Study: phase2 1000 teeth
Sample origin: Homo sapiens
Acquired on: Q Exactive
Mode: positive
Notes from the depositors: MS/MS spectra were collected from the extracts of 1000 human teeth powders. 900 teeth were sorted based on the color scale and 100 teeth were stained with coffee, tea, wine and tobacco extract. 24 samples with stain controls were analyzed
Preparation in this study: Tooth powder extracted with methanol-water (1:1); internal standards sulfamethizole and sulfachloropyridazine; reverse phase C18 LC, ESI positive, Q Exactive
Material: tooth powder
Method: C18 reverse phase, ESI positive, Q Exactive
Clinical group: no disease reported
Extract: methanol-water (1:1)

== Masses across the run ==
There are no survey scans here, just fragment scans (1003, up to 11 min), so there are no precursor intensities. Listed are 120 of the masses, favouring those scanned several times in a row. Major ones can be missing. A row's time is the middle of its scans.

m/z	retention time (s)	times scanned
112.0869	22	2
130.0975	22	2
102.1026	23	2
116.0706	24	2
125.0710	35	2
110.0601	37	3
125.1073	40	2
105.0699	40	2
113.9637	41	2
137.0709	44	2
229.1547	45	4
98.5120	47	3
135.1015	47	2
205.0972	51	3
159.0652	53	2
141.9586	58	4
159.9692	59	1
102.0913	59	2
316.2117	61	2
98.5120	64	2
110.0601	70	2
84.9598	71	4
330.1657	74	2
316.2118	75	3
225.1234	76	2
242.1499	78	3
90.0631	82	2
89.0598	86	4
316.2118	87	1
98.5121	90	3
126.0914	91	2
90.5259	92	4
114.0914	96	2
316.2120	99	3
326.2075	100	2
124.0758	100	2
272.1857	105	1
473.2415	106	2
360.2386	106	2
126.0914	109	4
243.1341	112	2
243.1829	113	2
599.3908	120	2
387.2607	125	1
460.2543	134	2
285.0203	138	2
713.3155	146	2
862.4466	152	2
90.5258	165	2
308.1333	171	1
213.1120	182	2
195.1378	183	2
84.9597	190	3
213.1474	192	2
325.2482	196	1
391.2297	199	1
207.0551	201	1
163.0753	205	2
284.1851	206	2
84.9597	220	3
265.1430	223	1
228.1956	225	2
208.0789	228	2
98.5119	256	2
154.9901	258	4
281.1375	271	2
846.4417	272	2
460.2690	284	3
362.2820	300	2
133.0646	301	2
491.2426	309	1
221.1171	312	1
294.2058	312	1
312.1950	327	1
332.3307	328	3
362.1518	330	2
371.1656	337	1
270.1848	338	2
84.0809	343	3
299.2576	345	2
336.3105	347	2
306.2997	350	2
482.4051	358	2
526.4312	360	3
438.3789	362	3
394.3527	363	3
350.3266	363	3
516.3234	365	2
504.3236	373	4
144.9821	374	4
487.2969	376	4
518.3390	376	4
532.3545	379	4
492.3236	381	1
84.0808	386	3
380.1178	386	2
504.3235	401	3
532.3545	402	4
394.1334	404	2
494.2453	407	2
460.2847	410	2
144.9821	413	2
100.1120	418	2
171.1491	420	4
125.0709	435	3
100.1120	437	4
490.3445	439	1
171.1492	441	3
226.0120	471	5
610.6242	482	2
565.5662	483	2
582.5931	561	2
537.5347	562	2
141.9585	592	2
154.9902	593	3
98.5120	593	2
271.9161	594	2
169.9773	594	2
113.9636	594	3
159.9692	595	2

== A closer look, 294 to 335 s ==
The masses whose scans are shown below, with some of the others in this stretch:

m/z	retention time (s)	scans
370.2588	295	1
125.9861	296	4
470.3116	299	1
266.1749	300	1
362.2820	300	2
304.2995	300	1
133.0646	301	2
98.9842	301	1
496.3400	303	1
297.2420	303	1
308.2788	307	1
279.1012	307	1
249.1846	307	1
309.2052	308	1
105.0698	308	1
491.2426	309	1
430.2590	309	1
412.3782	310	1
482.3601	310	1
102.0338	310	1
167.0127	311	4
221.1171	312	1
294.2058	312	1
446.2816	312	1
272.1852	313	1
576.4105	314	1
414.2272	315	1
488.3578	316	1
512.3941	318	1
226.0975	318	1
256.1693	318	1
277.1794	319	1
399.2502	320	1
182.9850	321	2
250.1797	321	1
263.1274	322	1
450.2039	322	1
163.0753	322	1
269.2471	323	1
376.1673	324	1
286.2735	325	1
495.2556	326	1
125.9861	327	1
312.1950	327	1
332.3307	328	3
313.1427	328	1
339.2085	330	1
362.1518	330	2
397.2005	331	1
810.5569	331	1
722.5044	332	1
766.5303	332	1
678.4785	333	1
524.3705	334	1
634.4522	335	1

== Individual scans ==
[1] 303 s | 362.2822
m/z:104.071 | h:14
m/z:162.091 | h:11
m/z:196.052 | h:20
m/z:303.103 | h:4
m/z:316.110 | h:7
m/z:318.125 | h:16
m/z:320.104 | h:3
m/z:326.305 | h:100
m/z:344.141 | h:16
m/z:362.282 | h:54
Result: Ion formula probably C21H41KNO+. This ion alone may not settle the call. Some main peaks are unassigned, so the spectrum may be mixed.

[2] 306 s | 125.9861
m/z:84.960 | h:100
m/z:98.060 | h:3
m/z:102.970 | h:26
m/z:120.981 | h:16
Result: Likely calcium adduct ion: CaC3H4NO2+. Confidence 0.65.

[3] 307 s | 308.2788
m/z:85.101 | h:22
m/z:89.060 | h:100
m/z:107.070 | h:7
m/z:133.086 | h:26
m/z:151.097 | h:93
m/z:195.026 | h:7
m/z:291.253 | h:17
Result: [M+NH4]+ of C16H34O4; a weak lead is 2-[2-(2-decoxyethoxy)ethoxy]ethanol, CCCCCCCCCCOCCOCCOCCO or something close to it. Confidence 0.56. Likely class: Organooxygen compounds.
Assigned peaks: m/z 85.101 C6H13+ | m/z 107.070 C4H11O3+ | m/z 151.097 C6H15O4+ | m/z 291.253 C16H35O4+

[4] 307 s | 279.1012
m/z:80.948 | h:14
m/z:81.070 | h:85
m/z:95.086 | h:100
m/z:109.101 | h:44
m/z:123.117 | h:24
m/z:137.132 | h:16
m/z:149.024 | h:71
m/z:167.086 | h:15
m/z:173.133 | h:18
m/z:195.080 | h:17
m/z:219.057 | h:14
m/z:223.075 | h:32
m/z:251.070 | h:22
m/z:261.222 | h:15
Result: Ion formula probably C18H15O3+.

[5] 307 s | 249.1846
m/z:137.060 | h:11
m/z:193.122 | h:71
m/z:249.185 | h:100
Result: [M+H]+ of C16H24O2, probably 3',5'-Bis(tert-butyl)-4'-hydroxyacetophenone, CC(=O)c1cc(C(C)(C)C)c(O)c(C(C)(C)C)c1. Confidence 0.86.
Assigned peaks: m/z 137.060 C8H9O2+ | m/z 193.122 C12H17O2+ | m/z 249.185 C16H25O2+ precursor
Structure candidates for C16H24O2 [M+H]+, most likely first: 3',5'-Bis(tert-butyl)-4'-hydroxyacetophenone, CC(=O)c1cc(C(C)(C)C)c(O)c(C(C)(C)C)c1 0.86 | 1-(3,5-dibutyl-4-hydroxyphenyl)ethanone, CCCCc1cc(C(C)=O)cc(CCCC)c1O 0.04 | none of these 0.10

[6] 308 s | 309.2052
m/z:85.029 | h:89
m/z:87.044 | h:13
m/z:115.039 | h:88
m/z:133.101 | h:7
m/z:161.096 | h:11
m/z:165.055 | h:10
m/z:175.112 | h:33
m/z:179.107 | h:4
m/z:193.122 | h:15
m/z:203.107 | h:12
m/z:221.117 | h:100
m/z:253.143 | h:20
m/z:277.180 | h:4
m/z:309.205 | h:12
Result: Likely formula C18H28O4 ([M+H]+, ion C18H29O4+). Confidence 0.84.
Assigned peaks: m/z 85.029 C4H5O2+ | m/z 87.044 C4H7O2+ | m/z 115.039 C5H7O3+ | m/z 133.101 C10H13+ | m/z 161.096 C11H13O+ | m/z 165.055 C9H9O3+ | m/z 175.112 C12H15O+ | m/z 193.122 C12H17O2+ | m/z 221.117 C13H17O3+ | m/z 253.143 C14H21O4+ | m/z 277.180 C17H25O3+ | m/z 309.205 C18H29O4+ precursor

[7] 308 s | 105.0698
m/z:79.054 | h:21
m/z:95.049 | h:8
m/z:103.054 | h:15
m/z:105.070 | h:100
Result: The ion is C8H9+.

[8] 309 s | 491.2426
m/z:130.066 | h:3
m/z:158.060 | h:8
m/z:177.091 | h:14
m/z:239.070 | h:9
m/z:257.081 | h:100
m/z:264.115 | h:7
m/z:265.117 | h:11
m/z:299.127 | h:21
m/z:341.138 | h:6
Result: Likely formula C30H34O6 ([M+H]+, ion C30H35O6+). Confidence 0.74.
Assigned peaks: m/z 177.091 C11H13O2+ | m/z 239.070 C15H11O3+ | m/z 257.081 C15H13O4+ | m/z 299.127 C18H19O4+ | m/z 341.138 C20H21O5+

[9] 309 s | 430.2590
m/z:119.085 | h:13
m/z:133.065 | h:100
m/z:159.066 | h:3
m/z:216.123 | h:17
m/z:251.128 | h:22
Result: Ion formula probably C25H36NO5+. Confidence 0.66.
Assigned peaks: m/z 119.085 C9H11+ | m/z 133.065 C9H9O+ | m/z 216.123 C10H18NO4+ | m/z 251.128 C14H19O4+

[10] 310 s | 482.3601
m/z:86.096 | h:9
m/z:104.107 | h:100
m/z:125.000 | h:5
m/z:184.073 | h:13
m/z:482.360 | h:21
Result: Likely the lipid LPC O-16:0 (C24H52NO6P, [M+H]+). Confidence 0.84.
Assigned peaks: m/z 86.096 C5H12N+ | m/z 104.107 C5H14NO+ | m/z 125.000 C2H6O4P+ | m/z 184.073 C5H15NO4P+ | m/z 482.360 C24H53NO6P+ precursor

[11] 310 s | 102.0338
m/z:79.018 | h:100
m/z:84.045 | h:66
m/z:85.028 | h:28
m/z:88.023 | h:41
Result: No annotation.

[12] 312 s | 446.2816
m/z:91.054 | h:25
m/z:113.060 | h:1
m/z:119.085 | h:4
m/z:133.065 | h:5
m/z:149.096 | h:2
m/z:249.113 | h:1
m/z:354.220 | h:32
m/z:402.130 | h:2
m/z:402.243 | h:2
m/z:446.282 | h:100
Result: Ion formula probably C27H41ClNO2+. Confidence 0.84. Likely class: Benzene and substituted derivatives.
Assigned peaks: m/z 91.054 C7H7+ | m/z 119.085 C9H11+ | m/z 133.065 C9H9O+ | m/z 149.096 C10H13O+ | m/z 354.220 C20H33ClNO2+ | m/z 446.282 C27H41ClNO2+ precursor
Structure candidates for C27H41ClNO2 [M]+, most likely first: Strepthonium A, CC(C)(C)CC(C)(C)c1ccc(OCCOCC[N+](C)(C)Cc2ccccc2)c(Cl)c1 0.36 | none of these 0.64

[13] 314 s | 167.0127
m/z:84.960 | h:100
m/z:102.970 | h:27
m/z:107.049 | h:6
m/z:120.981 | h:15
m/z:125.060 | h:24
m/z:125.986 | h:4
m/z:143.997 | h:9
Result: Reads as inorganic or metal-containing ion. Confidence 0.80.

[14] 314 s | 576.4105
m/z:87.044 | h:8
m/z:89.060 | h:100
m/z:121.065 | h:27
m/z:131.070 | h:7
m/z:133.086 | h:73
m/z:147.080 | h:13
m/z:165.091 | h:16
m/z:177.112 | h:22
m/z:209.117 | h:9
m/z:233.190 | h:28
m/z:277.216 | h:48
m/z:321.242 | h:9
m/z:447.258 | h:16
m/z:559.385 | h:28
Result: Tentatively Anapoe-X-114, CC(C)(C)CC(C)(C)c1ccc(OCCOCCOCCOCCOCCOCCOCCOCCO)cc1 (C30H54O9, [M+NH4]+). Confidence 0.53.
Assigned peaks: m/z 87.044 C4H7O2+ | m/z 89.060 C4H9O2+ | m/z 121.065 C8H9O+ | m/z 131.070 C6H11O3+ | m/z 133.086 C6H13O3+ | m/z 147.080 C10H11O+ | m/z 165.091 C10H13O2+ | m/z 177.112 C8H17O4+ | m/z 209.117 C12H17O3+ | m/z 233.190 C16H25O+ | m/z 277.216 C18H29O2+ | m/z 447.258 C22H39O9+ | m/z 559.385 C30H55O9+
Structure candidates for C30H54O9 [M+NH4]+, most likely first: Anapoe-X-114, CC(C)(C)CC(C)(C)c1ccc(OCCOCCOCCOCCOCCOCCOCCOCCO)cc1 0.53 | CCCCCCCCc1ccc(OCCOCCOCCOCCOCCOCCOCCOCCO)cc1 0.11 | none of these 0.36

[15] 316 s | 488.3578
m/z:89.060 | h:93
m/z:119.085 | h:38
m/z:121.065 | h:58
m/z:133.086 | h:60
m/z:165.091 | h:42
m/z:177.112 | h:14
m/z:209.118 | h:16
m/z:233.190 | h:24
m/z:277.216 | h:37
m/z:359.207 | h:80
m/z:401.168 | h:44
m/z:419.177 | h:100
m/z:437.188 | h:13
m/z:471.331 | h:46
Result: The ion is C26H50NO7+. Confidence 1.00. Likely class: Benzene and substituted derivatives.
Assigned peaks: m/z 119.085 C9H11+ | m/z 121.065 C8H9O+ | m/z 165.091 C10H13O2+ | m/z 209.118 C12H17O3+ | m/z 233.190 C16H25O+ | m/z 359.207 C18H31O7+ | m/z 471.331 C26H47O7+

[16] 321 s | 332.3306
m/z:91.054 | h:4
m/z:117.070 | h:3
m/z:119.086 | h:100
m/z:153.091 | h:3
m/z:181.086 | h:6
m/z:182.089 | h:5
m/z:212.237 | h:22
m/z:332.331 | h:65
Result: Likely dodecyl-[(4-ethylphenyl)methyl]-dimethylazanium, CCCCCCCCCCCC[N+](C)(C)Cc1ccc(CC)cc1 or a close isomer (C23H42N, [M]+). Confidence 0.71. Likely class: Benzene and substituted derivatives.
Assigned peaks: m/z 119.086 C9H11+ | m/z 212.237 C14H30N+ | m/z 332.331 C23H42N+ precursor

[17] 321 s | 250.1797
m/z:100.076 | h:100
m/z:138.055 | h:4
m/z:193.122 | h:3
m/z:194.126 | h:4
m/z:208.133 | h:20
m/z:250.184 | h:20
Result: Ion formula probably C15H24NO2+. Confidence 0.56.
Assigned peaks: m/z 100.076 C5H10NO+ | m/z 208.133 C12H18NO2+

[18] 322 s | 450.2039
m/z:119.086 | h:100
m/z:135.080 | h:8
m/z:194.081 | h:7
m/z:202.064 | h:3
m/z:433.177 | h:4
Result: By mass alone: 119.086 C9H11+. Formula candidates: C23H33NO6P+ 0.20.

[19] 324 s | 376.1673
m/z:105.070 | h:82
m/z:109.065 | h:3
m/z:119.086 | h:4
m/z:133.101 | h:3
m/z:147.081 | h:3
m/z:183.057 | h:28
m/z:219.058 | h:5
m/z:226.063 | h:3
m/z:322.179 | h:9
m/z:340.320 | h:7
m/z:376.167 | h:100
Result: Likely formula C21H26ClNO3 ([M+H]+, ion C21H27ClNO3+). Confidence 0.85. Likely class: Prenol lipids.
Assigned peaks: m/z 105.070 C8H9+ | m/z 119.086 C9H11+ | m/z 133.101 C10H13+ | m/z 183.057 C10H12ClO+ | m/z 219.058 C13H12ClO+ | m/z 322.179 C21H24NO2+ | m/z 376.167 C21H27ClNO3+ precursor

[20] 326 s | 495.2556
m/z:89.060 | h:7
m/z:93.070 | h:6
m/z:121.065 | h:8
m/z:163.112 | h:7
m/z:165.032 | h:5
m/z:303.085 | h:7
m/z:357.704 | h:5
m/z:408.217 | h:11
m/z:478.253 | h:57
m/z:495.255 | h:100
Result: Tentatively Flumethasone pivalate, CC1CC2C3CC(F)C4=CC(=O)C=CC4(C)C3(F)C(O)CC2(C)C1(O)C(=O)COC(=O)C(C)(C)C (C27H36F2O6, [M+H]+). Confidence 0.53.
Assigned peaks: m/z 121.065 C8H9O+ | m/z 478.253 C27H36F2O5+• | m/z 495.255 C27H37F2O6+ precursor
Structure candidates for C27H36F2O6 [M+H]+, most likely first: Flumethasone pivalate, CC1CC2C3CC(F)C4=CC(=O)C=CC4(C)C3(F)C(O)CC2(C)C1(O)C(=O)COC(=O)C(C)(C)C 0.53 | none of these 0.47

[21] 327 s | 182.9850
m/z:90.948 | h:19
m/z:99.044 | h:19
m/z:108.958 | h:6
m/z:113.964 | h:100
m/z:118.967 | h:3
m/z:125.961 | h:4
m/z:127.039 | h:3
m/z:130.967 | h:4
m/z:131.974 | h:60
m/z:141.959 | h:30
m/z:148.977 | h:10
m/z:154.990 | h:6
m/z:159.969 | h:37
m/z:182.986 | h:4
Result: Reads as inorganic or metal-containing ion. Confidence 0.80.

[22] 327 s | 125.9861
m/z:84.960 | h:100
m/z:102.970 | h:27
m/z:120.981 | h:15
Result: Likely calcium adduct ion: CaC3H4NO2+. Confidence 0.65.

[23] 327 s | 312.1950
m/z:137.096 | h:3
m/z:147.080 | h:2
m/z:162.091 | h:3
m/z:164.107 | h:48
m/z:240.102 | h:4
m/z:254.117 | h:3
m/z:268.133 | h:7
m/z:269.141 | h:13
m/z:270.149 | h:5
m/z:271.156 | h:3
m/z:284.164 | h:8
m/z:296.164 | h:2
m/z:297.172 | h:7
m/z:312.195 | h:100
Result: [M+H]+ of C20H25NO2; a weak lead is CC1=CC(=O)C(C(C)C)=CC1=Nc1cc(C(C)C)c(O)cc1C or something close to it. Confidence 0.51.
Assigned peaks: m/z 137.096 C9H13O+ | m/z 147.080 C10H11O+ | m/z 162.091 C10H12NO+ | m/z 164.107 C10H14NO+ | m/z 240.102 C15H14NO2+ | m/z 254.117 C16H16NO2+ | m/z 268.133 C17H18NO2+ | m/z 269.141 C17H19NO2+• | m/z 270.149 C17H20NO2+ | m/z 284.164 C18H22NO2+ | m/z 296.164 C19H22NO2+ | m/z 297.172 C19H23NO2+• | m/z 312.195 C20H26NO2+ precursor
Structure candidates for C20H25NO2 [M+H]+, most likely first: CC1=CC(=O)C(C(C)C)=CC1=Nc1cc(C(C)C)c(O)cc1C 0.41 | none of these 0.59

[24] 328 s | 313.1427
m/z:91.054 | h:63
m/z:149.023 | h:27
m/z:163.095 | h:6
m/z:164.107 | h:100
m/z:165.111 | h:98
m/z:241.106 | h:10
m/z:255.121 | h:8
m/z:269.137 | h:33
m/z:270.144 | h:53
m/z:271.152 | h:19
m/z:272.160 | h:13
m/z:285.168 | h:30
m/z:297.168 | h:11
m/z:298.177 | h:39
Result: Ion formula probably C19H21O4+. A better scan would help confirm this.

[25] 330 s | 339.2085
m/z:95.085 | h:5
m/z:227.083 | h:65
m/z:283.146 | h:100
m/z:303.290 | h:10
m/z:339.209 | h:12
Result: Precursor loses C4H8 to 283.146. By mass alone: 95.085 C7H11+. Formula candidates: C20H32ClO2+ 0.16.

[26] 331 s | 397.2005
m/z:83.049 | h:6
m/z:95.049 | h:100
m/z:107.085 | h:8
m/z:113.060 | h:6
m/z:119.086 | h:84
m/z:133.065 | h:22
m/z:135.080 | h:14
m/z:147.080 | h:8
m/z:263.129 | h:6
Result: Likely formula C24H28O5 ([M+H]+, ion C24H29O5+). Confidence 0.73.
Assigned peaks: m/z 83.049 C5H7O+ | m/z 95.049 C6H7O+ | m/z 107.085 C8H11+ | m/z 113.060 C6H9O2+ | m/z 119.086 C9H11+ | m/z 133.065 C9H9O+ | m/z 135.080 C9H11O+ | m/z 147.080 C10H11O+ | m/z 263.129 C15H19O4+

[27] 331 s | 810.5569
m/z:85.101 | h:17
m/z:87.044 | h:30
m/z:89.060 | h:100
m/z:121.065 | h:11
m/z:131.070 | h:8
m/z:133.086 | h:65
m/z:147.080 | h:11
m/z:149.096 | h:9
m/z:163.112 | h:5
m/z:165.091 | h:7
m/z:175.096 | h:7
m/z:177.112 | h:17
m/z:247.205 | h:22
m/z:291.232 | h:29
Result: [M+NH4]+ of C41H76O14; a weak lead is CCCCCCCCCc1ccc(OCCOCCOCCOCCOCCOCCOCCOCCOCCOCCOCCOCCOCCO)cc1 or something close to it. Confidence 0.52. Likely class: Phenol ethers.
Assigned peaks: m/z 85.101 C6H13+ | m/z 87.044 C4H7O2+ | m/z 89.060 C4H9O2+ | m/z 121.065 C8H9O+ | m/z 131.070 C6H11O3+ | m/z 133.086 C6H13O3+ | m/z 147.080 C10H11O+ | m/z 149.096 C10H13O+ | m/z 163.112 C11H15O+ | m/z 165.091 C10H13O2+ | m/z 175.096 C8H15O4+ | m/z 177.112 C8H17O4+ | m/z 247.205 C17H27O+ | m/z 291.232 C19H31O2+
Structure candidates for C41H76O14 [M+NH4]+, most likely first: CCCCCCCCCc1ccc(OCCOCCOCCOCCOCCOCCOCCOCCOCCOCCOCCOCCOCCO)cc1 0.23 | CCCCCCC(C)(C)c1ccc(OCCOCCOCCOCCOCCOCCOCCOCCOCCOCCOCCOCCOCCO)cc1 0.05 | CCC(C)CCC(CC)c1ccc(OCCOCCOCCOCCOCCOCCOCCOCCOCCOCCOCCOCCOCCO)cc1 0.05 | CCCCCC(C)(CC)c1ccc(OCCOCCOCCOCCOCCOCCOCCOCCOCCOCCOCCOCCOCCO)cc1 0.03 | none of these 0.64

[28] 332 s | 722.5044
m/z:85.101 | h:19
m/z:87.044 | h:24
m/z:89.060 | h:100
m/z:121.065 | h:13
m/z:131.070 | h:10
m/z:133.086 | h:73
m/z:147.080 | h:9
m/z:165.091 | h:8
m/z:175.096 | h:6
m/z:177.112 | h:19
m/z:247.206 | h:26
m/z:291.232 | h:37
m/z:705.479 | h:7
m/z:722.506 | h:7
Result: [M+NH4]+ of C37H68O12; a weak lead is CCCCCCCCCc1ccc(OCCOCCOCCOCCOCCOCCOCCOCCOCCOCCOCCO)cc1 or something close to it. Confidence 0.52. Likely class: Phenol ethers.
Assigned peaks: m/z 85.101 C6H13+ | m/z 87.044 C4H7O2+ | m/z 89.060 C4H9O2+ | m/z 121.065 C8H9O+ | m/z 131.070 C6H11O3+ | m/z 133.086 C6H13O3+ | m/z 147.080 C10H11O+ | m/z 165.091 C10H13O2+ | m/z 175.096 C8H15O4+ | m/z 177.112 C8H17O4+ | m/z 247.206 C17H27O+ | m/z 291.232 C19H31O2+ | m/z 705.479 C37H69O12+ | m/z 722.506 C37H72NO12+ precursor
Structure candidates for C37H68O12 [M+NH4]+, most likely first: CCCCCCCCCc1ccc(OCCOCCOCCOCCOCCOCCOCCOCCOCCOCCOCCO)cc1 0.37 | CCCCCCC(C)(C)c1ccc(OCCOCCOCCOCCOCCOCCOCCOCCOCCOCCOCCO)cc1 0.11 | CCC(C)CCC(CC)c1ccc(OCCOCCOCCOCCOCCOCCOCCOCCOCCOCCOCCO)cc1 0.06 | none of these 0.46

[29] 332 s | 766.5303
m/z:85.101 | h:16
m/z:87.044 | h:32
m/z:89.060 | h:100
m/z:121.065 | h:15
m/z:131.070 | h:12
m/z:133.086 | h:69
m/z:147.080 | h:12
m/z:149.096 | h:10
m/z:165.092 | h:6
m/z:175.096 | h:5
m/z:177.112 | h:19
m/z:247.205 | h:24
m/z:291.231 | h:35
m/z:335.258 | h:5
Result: [M+NH4]+ of C39H72O13; a weak lead is CCCCCCCCCc1ccc(OCCOCCOCCOCCOCCOCCOCCOCCOCCOCCOCCOCCO)cc1 or something close to it. Confidence 0.52.
Assigned peaks: m/z 85.101 C6H13+ | m/z 87.044 C4H7O2+ | m/z 89.060 C4H9O2+ | m/z 121.065 C8H9O+ | m/z 131.070 C6H11O3+ | m/z 133.086 C6H13O3+ | m/z 147.080 C10H11O+ | m/z 149.096 C10H13O+ | m/z 165.092 C10H13O2+ | m/z 175.096 C8H15O4+ | m/z 177.112 C8H17O4+ | m/z 247.205 C17H27O+ | m/z 291.231 C19H31O2+ | m/z 335.258 C21H35O3+
Structure candidates for C39H72O13 [M+NH4]+, most likely first: CCCCCCCCCc1ccc(OCCOCCOCCOCCOCCOCCOCCOCCOCCOCCOCCOCCO)cc1 0.33 | CCCCCCC(C)(C)c1ccc(OCCOCCOCCOCCOCCOCCOCCOCCOCCOCCOCCOCCO)cc1 0.04 | none of these 0.63

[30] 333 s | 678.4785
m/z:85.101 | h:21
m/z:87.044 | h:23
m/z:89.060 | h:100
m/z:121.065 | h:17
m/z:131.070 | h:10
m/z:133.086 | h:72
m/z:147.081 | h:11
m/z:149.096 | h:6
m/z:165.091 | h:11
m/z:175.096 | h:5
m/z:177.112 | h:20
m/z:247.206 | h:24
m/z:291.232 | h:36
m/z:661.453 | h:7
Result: [M+NH4]+ of C35H64O11; a weak lead is CCCCCCCCCc1ccc(OCCOCCOCCOCCOCCOCCOCCOCCOCCOCCO)cc1 or something close to it. Confidence 0.52. Likely class: Phenol ethers.
Assigned peaks: m/z 85.101 C6H13+ | m/z 87.044 C4H7O2+ | m/z 89.060 C4H9O2+ | m/z 121.065 C8H9O+ | m/z 131.070 C6H11O3+ | m/z 133.086 C6H13O3+ | m/z 147.081 C10H11O+ | m/z 149.096 C10H13O+ | m/z 165.091 C10H13O2+ | m/z 175.096 C8H15O4+ | m/z 177.112 C8H17O4+ | m/z 247.206 C17H27O+ | m/z 291.232 C19H31O2+ | m/z 661.453 C35H65O11+
Structure candidates for C35H64O11 [M+NH4]+, most likely first: CCCCCCCCCc1ccc(OCCOCCOCCOCCOCCOCCOCCOCCOCCOCCO)cc1 0.18 | CCCCCCC(C)(C)c1ccc(OCCOCCOCCOCCOCCOCCOCCOCCOCCOCCO)cc1 0.14 | CC(C)CC(C)CC(C)c1ccc(OCCOCCOCCOCCOCCOCCOCCOCCOCCOCCO)cc1 0.06 | none of these 0.62

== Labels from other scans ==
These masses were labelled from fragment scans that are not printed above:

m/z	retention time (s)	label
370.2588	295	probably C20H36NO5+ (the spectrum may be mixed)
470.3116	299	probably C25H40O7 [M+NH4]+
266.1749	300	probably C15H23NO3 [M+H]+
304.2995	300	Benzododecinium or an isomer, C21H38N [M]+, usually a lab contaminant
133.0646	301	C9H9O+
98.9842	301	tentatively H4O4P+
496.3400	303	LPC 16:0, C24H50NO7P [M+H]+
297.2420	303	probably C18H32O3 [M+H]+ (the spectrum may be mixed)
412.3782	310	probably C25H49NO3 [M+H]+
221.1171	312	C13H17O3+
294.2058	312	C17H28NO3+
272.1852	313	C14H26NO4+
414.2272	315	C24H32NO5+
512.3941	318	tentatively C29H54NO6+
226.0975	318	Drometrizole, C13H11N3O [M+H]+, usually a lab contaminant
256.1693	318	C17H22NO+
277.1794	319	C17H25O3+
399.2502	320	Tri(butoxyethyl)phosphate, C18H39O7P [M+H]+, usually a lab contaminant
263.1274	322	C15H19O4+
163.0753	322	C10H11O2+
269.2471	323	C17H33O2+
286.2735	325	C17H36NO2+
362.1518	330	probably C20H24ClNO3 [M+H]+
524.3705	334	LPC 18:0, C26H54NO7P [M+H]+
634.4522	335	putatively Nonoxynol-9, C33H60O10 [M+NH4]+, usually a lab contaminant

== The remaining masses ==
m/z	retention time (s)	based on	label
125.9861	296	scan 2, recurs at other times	probably a calcium adduct ion (perhaps background, or a peak's tail)
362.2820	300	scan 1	tentatively C21H41KNO+ (the spectrum may be mixed)
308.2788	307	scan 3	tentatively 2-[2-(2-decoxyethoxy)ethoxy]ethanol or an isomer, C16H34O4 [M+NH4]+, usually a lab contaminant
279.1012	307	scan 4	tentatively C18H15O3+
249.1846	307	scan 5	likely 3',5'-Bis(tert-butyl)-4'-hydroxyacetophenone, C16H24O2 [M+H]+, usually a lab contaminant
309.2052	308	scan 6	probably C18H28O4 [M+H]+
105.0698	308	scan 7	probably C8H9+
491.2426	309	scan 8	probably C30H34O6 [M+H]+
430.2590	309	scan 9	tentatively C25H36NO5+
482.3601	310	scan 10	likely LPC O-16:0, C24H52NO6P [M+H]+
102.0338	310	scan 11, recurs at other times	unknown (perhaps background, or a peak's tail)
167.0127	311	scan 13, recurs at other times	probably an inorganic or metal-containing ion (perhaps background, or a peak's tail)
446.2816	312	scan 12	tentatively C27H41ClNO2+
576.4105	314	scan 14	tentatively Anapoe-X-114, C30H54O9 [M+NH4]+, usually a lab contaminant
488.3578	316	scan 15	C26H50NO7+
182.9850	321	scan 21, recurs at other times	probably an inorganic or metal-containing ion (perhaps background, or a peak's tail)
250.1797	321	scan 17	tentatively C15H24NO2+
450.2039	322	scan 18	unknown
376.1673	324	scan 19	probably C21H26ClNO3 [M+H]+
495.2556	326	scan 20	tentatively Flumethasone pivalate, C27H36F2O6 [M+H]+
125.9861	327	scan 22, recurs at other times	probably a calcium adduct ion (perhaps background, or a peak's tail)
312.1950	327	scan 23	tentatively CC1=CC(=O)C(C(C)C)=CC1=Nc1cc(C(C)C)c(O)cc1C or an isomer, C20H25NO2 [M+H]+
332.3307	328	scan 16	likely dodecyl-[(4-ethylphenyl)methyl]-dimethylazanium or an isomer, C23H42N [M]+, usually a lab contaminant
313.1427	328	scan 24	tentatively C19H21O4+
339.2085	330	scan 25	unknown
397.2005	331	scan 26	probably C24H28O5 [M+H]+
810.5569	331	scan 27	tentatively CCCCCCCCCc1ccc(OCCOCCOCCOCCOCCOCCOCCOCCOCCOCCOCCOCCOCCO)cc1 or an isomer, C41H76O14 [M+NH4]+, usually a lab contaminant
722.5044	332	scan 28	tentatively CCCCCCCCCc1ccc(OCCOCCOCCOCCOCCOCCOCCOCCOCCOCCOCCO)cc1 or an isomer, C37H68O12 [M+NH4]+, usually a lab contaminant
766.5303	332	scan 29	tentatively CCCCCCCCCc1ccc(OCCOCCOCCOCCOCCOCCOCCOCCOCCOCCOCCOCCO)cc1 or an isomer, C39H72O13 [M+NH4]+, usually a lab contaminant
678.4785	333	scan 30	tentatively CCCCCCCCCc1ccc(OCCOCCOCCOCCOCCOCCOCCOCCOCCOCCO)cc1 or an isomer, C35H64O11 [M+NH4]+, usually a lab contaminant